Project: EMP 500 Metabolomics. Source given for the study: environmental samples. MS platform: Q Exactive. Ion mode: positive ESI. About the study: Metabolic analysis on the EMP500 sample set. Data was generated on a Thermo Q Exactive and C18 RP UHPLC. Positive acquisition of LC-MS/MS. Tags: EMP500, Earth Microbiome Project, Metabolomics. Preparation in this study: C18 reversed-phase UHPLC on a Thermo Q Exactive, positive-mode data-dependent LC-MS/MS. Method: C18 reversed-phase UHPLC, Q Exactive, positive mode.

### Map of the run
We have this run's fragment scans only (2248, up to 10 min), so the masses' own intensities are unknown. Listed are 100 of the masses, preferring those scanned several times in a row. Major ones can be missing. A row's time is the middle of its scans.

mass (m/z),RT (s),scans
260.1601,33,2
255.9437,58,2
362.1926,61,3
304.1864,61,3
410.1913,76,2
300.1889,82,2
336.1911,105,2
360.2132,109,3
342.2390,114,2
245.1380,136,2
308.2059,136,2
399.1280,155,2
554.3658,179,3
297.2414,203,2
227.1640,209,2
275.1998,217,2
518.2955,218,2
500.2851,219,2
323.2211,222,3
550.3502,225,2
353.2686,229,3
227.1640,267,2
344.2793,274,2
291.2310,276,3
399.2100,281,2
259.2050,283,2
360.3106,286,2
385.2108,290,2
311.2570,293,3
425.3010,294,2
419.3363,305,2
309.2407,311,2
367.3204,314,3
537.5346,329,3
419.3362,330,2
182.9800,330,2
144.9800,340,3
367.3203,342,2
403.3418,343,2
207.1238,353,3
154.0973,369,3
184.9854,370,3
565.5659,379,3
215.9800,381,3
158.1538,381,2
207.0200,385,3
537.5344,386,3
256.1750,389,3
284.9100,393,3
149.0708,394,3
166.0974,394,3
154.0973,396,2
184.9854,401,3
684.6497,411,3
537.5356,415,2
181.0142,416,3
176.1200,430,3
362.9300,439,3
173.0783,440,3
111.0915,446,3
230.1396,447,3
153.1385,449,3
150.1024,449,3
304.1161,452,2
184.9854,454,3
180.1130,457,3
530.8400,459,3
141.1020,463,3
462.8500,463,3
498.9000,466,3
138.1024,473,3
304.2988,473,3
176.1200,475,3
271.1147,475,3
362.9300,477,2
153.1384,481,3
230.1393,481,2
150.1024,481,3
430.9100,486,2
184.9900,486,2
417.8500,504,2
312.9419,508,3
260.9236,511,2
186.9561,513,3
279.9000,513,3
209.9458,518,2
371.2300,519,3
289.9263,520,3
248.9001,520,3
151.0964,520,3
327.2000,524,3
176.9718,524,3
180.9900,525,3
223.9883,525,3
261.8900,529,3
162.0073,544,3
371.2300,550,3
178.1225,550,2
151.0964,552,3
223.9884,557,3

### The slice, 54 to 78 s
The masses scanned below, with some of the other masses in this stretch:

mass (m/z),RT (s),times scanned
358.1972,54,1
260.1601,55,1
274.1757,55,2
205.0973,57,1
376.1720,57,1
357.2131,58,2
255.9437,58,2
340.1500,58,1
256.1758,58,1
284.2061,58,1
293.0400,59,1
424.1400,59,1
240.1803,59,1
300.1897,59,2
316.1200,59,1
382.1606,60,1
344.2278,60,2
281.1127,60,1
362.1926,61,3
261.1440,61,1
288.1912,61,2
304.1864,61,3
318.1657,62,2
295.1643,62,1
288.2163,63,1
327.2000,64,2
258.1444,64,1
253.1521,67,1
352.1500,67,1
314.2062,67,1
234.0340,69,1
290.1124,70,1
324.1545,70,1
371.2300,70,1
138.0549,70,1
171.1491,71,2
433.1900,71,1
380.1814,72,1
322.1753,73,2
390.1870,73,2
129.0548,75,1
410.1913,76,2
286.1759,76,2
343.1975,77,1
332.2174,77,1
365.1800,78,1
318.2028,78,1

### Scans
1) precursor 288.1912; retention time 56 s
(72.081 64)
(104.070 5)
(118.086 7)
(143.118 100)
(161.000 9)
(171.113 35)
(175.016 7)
Tentatively Ala-Val-Val, CC(N)C(=O)NC(C(=O)NC(C(=O)O)C(C)C)C(C)C or a related isomer (C13H25N3O4, [M+H]+). Likely class: Polypeptides.
Peaks:
  171.113: C8H15N2O2+
  143.118: C7H15N2O+
  118.086: C5H12NO2+
  104.070: C4H10NO2+
  72.081: C4H10N+

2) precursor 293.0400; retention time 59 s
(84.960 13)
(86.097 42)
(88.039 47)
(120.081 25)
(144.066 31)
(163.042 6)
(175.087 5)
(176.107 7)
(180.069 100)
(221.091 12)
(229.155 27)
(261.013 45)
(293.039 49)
Mass differences fit CH4O to 261.013. Fragments with one fitting formula: 88.039 C3H6NO2+, 86.097 C5H12N+. Possible markers: 86.097 (leucine or isoleucine immonium). Formula: undetermined. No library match.

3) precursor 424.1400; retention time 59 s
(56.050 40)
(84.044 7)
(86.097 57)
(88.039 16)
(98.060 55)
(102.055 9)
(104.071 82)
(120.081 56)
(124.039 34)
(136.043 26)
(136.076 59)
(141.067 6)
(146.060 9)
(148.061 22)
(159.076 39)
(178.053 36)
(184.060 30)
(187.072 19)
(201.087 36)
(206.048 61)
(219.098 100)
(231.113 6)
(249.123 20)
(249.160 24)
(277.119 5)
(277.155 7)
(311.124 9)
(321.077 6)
Fragments with one fitting formula: 159.076 C6H11N2O3+, 124.039 C6H6NO2+, 120.081 C8H10N+, 104.071 C4H10NO2+, 102.055 C4H8NO2+, 98.060 C5H8NO+, 88.039 C3H6NO2+, 86.097 C5H12N+, 84.044 C4H6NO+, 56.050 C3H6N+. Possible markers: 120.081 (phenylalanine immonium), 86.097 (leucine or isoleucine immonium). Formula: undetermined. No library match.

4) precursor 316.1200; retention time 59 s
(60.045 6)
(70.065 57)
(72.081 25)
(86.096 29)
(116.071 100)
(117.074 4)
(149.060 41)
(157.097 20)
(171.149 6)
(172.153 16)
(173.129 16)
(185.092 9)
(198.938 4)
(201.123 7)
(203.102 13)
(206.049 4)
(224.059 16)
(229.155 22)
Ion formula probably C14H22NO5S+.
Peaks:
  224.059: C7H14NO5S+ loss of C7H8
  206.049: C7H12NO4S+
  149.060: C9H9O2+
  116.071: C5H10NO2+
  86.096: C5H12N+
  72.081: C4H10N+
  70.065: C4H8N+
  60.045: C2H6NO+

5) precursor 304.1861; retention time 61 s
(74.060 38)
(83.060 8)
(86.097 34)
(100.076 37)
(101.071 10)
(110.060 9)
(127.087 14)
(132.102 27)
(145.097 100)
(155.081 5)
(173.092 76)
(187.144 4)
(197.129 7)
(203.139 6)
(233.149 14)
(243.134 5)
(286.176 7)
Ion C13H26N3O5+, likely [M+H]+ of C13H25N3O5; structure open.
Peaks:
  286.176: C13H24N3O4+ loss of H2O
  243.134: C11H19N2O4+ loss of C2H7NO
  233.149: C10H21N2O4+ loss of C3H5NO
  203.139: C9H19N2O3+
  197.129: C10H17N2O2+
  187.144: C9H19N2O2+
  173.092: C7H13N2O3+
  155.081: C7H11N2O2+
  145.097: C6H13N2O2+
  132.102: C6H14NO2+
  127.087: C6H11N2O+
  110.060: C6H8NO+
  101.071: C4H9N2O+
  100.076: C5H10NO+
  86.097: C5H12N+
  83.060: C4H7N2+
  74.060: C3H8NO+
Possible structures for C13H25N3O5 [M+H]+ (probability):
  Ala-Thr-Leu, CC(C)CC(NC(=O)C(NC(=O)C(C)N)C(C)O)C(=O)O: 0.11
  Thr-Ala-Leu, CC(C)CC(NC(=O)C(C)NC(=O)C(N)C(C)O)C(=O)O: 0.06
  Ala-Thr-Ile, CCC(C)C(NC(=O)C(NC(=O)C(C)N)C(C)O)C(=O)O: 0.04
  not listed: 0.79

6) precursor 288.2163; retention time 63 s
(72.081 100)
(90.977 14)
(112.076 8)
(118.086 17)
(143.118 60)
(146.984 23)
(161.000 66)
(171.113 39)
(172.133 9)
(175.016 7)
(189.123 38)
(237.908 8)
Ion formula probably C15H30NO4+. Much of the strong signal is not assigned to this ion.

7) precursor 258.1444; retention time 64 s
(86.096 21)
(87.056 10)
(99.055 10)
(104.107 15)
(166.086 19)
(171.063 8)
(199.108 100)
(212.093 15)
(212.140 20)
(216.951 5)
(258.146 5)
Ion C11H20N3O4+, likely [M+H]+ of C11H19N3O4; structure open. Likely class: Carboxylic acids and derivatives.
Peaks:
  258.146: C11H20N3O4+ (precursor)
  212.140: C10H18N3O2+ loss of CH2O2
  212.093: C10H14NO4+ loss of CH6N2
  199.108: C9H15N2O3+ loss of C2H5NO
  166.086: C9H12NO2+ loss of C2H8N2O2
  104.107: C5H14NO+
  99.055: C4H7N2O+
  87.056: C3H7N2O+
  86.096: C5H12N+

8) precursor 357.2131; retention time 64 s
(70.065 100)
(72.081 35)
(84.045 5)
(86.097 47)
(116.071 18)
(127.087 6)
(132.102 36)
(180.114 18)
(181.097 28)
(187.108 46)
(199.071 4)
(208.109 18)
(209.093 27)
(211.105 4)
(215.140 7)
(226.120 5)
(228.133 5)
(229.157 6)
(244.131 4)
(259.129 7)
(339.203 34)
Ion C16H29N4O5+, likely [M+H]+ of C16H28N4O5; structure open.
Peaks:
  339.203: C16H27N4O4+ loss of H2O
  259.129: C11H19N2O5+ loss of C5H10N2
  215.140: C10H19N2O3+
  209.093: C10H13N2O3+
  199.071: C8H11N2O4+
  187.108: C8H15N2O3+
  181.097: C9H13N2O2+
  180.114: C9H14N3O+
  132.102: C6H14NO2+
  127.087: C6H11N2O+
  116.071: C5H10NO2+
  86.097: C5H12N+
  84.045: C4H6NO+
  72.081: C4H10N+
  70.065: C4H8N+

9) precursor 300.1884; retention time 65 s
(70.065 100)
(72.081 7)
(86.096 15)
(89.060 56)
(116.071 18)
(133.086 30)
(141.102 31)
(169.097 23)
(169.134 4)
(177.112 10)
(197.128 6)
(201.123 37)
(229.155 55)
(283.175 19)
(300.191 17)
Fragments with one fitting formula: 116.071 C5H10NO2+, 89.060 C4H9O2+, 86.096 C5H12N+, 72.081 C4H10N+, 70.065 C4H8N+. Possible markers: 89.060 (polyethylene glycol unit), 70.065 (proline immonium). Formula: undetermined. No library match.

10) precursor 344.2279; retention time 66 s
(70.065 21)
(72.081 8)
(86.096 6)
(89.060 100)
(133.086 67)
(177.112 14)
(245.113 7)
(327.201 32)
Composition C14H34NO8+; not identified further. Likely class: Organooxygen compounds.
Peaks:
  327.201: C14H31O8+ loss of NH3
  177.112: C8H17O4+
  133.086: C6H13O3+
  89.060: C4H9O2+

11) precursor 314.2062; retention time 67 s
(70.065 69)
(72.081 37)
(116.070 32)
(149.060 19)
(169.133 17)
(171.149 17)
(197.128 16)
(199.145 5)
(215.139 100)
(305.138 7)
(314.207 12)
Ion C15H28N3O4+, likely [M+H]+ of C15H27N3O4; structure open.
Peaks:
  314.207: C15H28N3O4+ (precursor)
  215.139: C10H19N2O3+ loss of C5H9NO
  199.145: C10H19N2O2+
  197.128: C10H17N2O2+
  171.149: C9H19N2O+
  169.133: C9H17N2O+
  149.060: C9H9O2+
  116.070: C5H10NO2+
  72.081: C4H10N+
  70.065: C4H8N+
Possible structures for C15H27N3O4 [M+H]+ (probability):
  Val-Pro-Val, CC(C)C(N)C(=O)N1CCCC1C(=O)NC(C(=O)O)C(C)C: 0.22
  Pro-Val-Val, CC(C)C(NC(=O)C(NC(=O)C1CCCN1)C(C)C)C(=O)O: 0.08
  Val-Val-Pro, CC(C)C(N)C(=O)NC(C(=O)N1CCCC1C(=O)O)C(C)C: 0.06
  not listed: 0.64

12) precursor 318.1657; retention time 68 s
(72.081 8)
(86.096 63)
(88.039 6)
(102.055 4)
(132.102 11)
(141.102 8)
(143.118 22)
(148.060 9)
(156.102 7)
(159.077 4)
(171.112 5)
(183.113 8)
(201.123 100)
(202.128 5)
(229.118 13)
Ion C13H24N3O6+, likely [M+H]+ of C13H23N3O6; structure open. Likely class: Polypeptides.
Peaks:
  229.118: C10H17N2O4+ loss of C3H7NO2
  201.123: C9H17N2O3+
  183.113: C9H15N2O2+
  171.112: C8H15N2O2+
  159.077: C6H11N2O3+
  156.102: C8H14NO2+
  148.060: C5H10NO4+
  143.118: C7H15N2O+
  141.102: C7H13N2O+
  132.102: C6H14NO2+
  102.055: C4H8NO2+
  88.039: C3H6NO2+
  86.096: C5H12N+
  72.081: C4H10N+
Possible structures for C13H23N3O6 [M+H]+ (probability):
  Asp-Ile-Ala, CCC(C)C(NC(=O)C(N)CC(=O)O)C(=O)NC(C)C(=O)O: 0.12
  Asp-Leu-Ala, CC(C)CC(NC(=O)C(N)CC(=O)O)C(=O)NC(C)C(=O)O: 0.11
  not listed: 0.77

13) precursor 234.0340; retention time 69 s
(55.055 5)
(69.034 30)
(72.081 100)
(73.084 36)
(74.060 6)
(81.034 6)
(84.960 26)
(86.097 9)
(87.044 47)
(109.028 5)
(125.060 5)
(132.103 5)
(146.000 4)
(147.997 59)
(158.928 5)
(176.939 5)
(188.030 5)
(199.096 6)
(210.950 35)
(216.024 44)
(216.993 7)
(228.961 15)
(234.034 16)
Mass differences fit H2O to 216.024. Ranked ion formulas (unconfirmed): C9H13ClNO2S+ 0.62. Top candidate: [M+H]+ of C9H12ClNO2S. If C9H13ClNO2S+: fragments: 216.024 C9H11ClNOS+, 188.030 C8H11ClNS+, 147.997 C5H7ClNS+, 146.000 C5H5ClNO2+, 125.060 C7H9O2+, 109.028 C6H5O2+, 87.044 C4H7O2+, 86.097 C5H12N+, 81.034 C5H5O+, 74.060 C3H8NO+, 72.081 C4H10N+, 69.034 C4H5O+, 55.055 C4H7+. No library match.

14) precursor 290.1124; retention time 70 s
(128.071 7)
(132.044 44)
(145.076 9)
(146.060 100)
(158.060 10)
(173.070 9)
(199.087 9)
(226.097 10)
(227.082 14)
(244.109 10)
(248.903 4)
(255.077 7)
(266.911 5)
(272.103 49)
Ion C14H16N3O4+, likely [M+H]+ of C14H15N3O4; structure open.
Peaks:
  272.103: C14H14N3O3+ loss of H2O
  255.077: C14H11N2O3+ loss of H2O + NH3
  244.109: C13H14N3O2+ loss of CH2O2
  227.082: C13H11N2O2+ loss of CH5NO2
  226.097: C13H12N3O+ loss of CH2O2 + H2O
  199.087: C12H11N2O+ loss of C2H5NO3
  173.070: C10H9N2O+
  158.060: C10H8NO+
  146.060: C9H8NO+
  145.076: C9H9N2+
  132.044: C8H6NO+
  128.071: C6H10NO2+
Possible structures for C14H15N3O4 [M+H]+ (probability):
  O=C1NC(CO)C(=O)N2C1CC1(O)c3ccccc3NC21: 0.16
  CC1NC(=O)C2(O)CC3(O)c4ccccc4NC3N2C1=O (in silico): 0.03
  CC1NC(=O)C2CC3(O)c4ccccc4NC3ON2C1=O (in silico): 0.03
  not listed: 0.78

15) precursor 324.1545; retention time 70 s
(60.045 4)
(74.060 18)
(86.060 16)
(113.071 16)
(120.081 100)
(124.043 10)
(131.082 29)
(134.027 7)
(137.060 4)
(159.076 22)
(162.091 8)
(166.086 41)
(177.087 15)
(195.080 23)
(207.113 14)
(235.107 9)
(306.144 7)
Tentatively Gly-Thr-Phe, CC(O)C(NC(=O)CN)C(=O)NC(Cc1ccccc1)C(=O)O or a related isomer (C15H21N3O5, [M+H]+).
Peaks:
  306.144: C15H20N3O4+ loss of H2O
  235.107: C12H15N2O3+ loss of C3H7NO2
  207.113: C11H15N2O2+
  195.080: C14H11O+
  177.087: C6H13N2O4+
  166.086: C9H12NO2+
  162.091: C10H12NO+
  159.076: C6H11N2O3+
  137.060: C8H9O2+
  131.082: C5H11N2O2+
  120.081: C8H10N+
  113.071: C5H9N2O+
  86.060: C4H8NO+
  74.060: C3H8NO+
  60.045: C2H6NO+

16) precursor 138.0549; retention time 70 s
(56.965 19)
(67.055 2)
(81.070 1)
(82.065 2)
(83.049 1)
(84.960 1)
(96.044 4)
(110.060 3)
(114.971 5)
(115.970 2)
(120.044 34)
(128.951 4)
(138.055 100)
Composition C7H8NO2+; not identified further. Likely class: Benzene and substituted derivatives.
Peaks:
  138.055: C7H8NO2+ (precursor)
  120.044: C7H6NO+ loss of H2O
  110.060: C6H8NO+ loss of CO
  96.044: C5H6NO+ loss of C2H2O
  83.049: C5H7O+ loss of C2HNO
  82.065: C5H8N+ loss of C2O2
  67.055: C5H7+ loss of C2HNO2

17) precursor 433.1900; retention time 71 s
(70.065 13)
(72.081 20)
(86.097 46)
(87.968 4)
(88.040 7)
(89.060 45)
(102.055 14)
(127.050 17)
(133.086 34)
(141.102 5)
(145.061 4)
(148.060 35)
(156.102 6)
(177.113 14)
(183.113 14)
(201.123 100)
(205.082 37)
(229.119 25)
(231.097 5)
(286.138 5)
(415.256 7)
Ion C17H29N4O9+, likely [M+H]+ of C17H28N4O9; structure open. Likely class: Polypeptides.
Peaks:
  231.097: C9H15N2O5+
  229.119: C10H17N2O4+
  205.082: C7H13N2O5+
  201.123: C9H17N2O3+
  183.113: C9H15N2O2+
  156.102: C8H14NO2+
  148.060: C5H10NO4+
  145.061: C5H9N2O3+
  141.102: C7H13N2O+
  133.086: C6H13O3+
  127.050: C5H7N2O2+
  102.055: C4H8NO2+
  89.060: C4H9O2+
  88.040: C3H6NO2+
  86.097: C5H12N+
  72.081: C4H10N+
  70.065: C4H8N+

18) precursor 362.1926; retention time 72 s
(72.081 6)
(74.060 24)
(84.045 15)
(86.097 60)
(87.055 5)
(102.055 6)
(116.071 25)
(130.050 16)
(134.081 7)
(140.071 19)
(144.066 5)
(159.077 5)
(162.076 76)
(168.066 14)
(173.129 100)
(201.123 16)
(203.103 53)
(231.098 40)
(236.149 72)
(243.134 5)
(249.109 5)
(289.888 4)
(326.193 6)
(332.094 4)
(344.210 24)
Ion formula probably C15H28N3O7+.
Peaks:
  249.109: C9H17N2O6+
  243.134: C11H19N2O4+
  236.149: C10H22NO5+
  231.098: C9H15N2O5+
  203.103: C8H15N2O4+
  201.123: C9H17N2O3+
  173.129: C8H17N2O2+
  168.066: C8H10NO3+
  162.076: C6H12NO4+
  159.077: C6H11N2O3+
  144.066: C6H10NO3+
  140.071: C7H10NO2+
  134.081: C5H12NO3+
  130.050: C5H8NO3+
  116.071: C5H10NO2+
  102.055: C4H8NO2+
  87.055: C3H7N2O+
  86.097: C5H12N+
  84.045: C4H6NO+
  74.060: C3H8NO+
  72.081: C4H10N+

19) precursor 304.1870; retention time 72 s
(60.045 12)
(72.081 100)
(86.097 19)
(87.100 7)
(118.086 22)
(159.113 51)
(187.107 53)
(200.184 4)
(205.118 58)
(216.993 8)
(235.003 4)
Ion C13H26N3O5+, likely [M+H]+ of C13H25N3O5; structure open.
Peaks:
  205.118: C8H17N2O4+ loss of C5H9NO
  187.107: C8H15N2O3+
  159.113: C7H15N2O2+
  118.086: C5H12NO2+
  86.097: C5H12N+
  72.081: C4H10N+
  60.045: C2H6NO+
Possible structures for C13H25N3O5 [M+H]+ (probability):
  Val-Ser-Val, CC(C)C(N)C(=O)NC(CO)C(=O)NC(C(=O)O)C(C)C: 0.23
  not listed: 0.77

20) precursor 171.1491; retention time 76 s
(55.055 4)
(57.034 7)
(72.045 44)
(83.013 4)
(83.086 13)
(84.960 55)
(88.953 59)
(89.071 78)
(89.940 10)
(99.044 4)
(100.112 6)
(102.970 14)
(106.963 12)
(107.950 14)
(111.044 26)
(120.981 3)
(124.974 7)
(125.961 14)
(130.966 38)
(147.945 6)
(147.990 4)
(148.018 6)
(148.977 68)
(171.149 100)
Ion C9H19N2O+, likely [M+H]+ of C9H18N2O; structure open. Much of the strong signal is not assigned to this ion.

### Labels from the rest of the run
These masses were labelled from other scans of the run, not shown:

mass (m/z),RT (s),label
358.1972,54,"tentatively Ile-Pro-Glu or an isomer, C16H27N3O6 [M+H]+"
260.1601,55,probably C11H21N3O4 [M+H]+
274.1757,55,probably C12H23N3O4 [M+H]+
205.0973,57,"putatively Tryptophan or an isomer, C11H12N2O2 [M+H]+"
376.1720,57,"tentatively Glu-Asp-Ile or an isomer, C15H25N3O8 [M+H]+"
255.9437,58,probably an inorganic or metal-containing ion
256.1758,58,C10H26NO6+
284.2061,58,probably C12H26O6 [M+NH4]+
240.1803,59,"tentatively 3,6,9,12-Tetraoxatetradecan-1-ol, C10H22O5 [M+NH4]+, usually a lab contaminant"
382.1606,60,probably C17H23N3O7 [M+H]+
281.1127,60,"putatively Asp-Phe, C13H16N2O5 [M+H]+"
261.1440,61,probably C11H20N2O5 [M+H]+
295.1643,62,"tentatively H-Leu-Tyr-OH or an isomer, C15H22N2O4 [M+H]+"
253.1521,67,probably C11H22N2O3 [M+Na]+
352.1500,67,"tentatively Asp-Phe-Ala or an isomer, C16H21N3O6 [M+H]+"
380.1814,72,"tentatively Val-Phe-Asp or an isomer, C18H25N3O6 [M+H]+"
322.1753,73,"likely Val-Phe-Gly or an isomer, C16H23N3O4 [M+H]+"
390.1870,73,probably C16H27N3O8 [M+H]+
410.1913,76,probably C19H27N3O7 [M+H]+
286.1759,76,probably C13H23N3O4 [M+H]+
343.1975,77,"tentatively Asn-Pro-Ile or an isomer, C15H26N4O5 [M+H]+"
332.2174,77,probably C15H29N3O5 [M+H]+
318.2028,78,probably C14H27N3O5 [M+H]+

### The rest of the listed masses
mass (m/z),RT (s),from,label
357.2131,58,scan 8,probably C16H28N4O5 [M+H]+
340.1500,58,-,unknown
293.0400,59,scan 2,unknown
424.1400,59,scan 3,unknown
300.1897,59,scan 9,unknown
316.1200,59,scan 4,tentatively C14H22NO5S+
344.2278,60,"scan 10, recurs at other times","C14H34NO8+ (perhaps background, or a peak's tail)"
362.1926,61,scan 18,tentatively C15H28N3O7+
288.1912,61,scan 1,"tentatively Ala-Val-Val or an isomer, C13H25N3O4 [M+H]+"
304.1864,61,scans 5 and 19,probably C13H25N3O5 [M+H]+
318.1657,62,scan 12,probably C13H23N3O6 [M+H]+
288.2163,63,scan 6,tentatively C15H30NO4+ (the spectrum may be mixed)
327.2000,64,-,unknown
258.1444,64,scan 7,probably C11H19N3O4 [M+H]+
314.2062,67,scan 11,probably C15H27N3O4 [M+H]+
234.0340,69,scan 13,unknown
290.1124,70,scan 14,probably C14H15N3O4 [M+H]+
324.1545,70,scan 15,"tentatively Gly-Thr-Phe or an isomer, C15H21N3O5 [M+H]+"
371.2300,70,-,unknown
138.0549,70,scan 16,C7H8NO2+
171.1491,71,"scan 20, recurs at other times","probably C9H18N2O [M+H]+ (the spectrum may be mixed) (perhaps background, or a peak's tail)"
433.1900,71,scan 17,probably C17H28N4O9 [M+H]+
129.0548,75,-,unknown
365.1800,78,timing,probably [M+Na]+ of the molecule that gives 343.1975 (tentatively Asn-Pro-Ile or an isomer)

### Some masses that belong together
- At 77 s, 2 masses probably come from one molecule, tentatively Asn-Pro-Ile or an isomer (C15H26N4O5): 343.1975 [M+H]+ and 365.1800 [M+Na]+.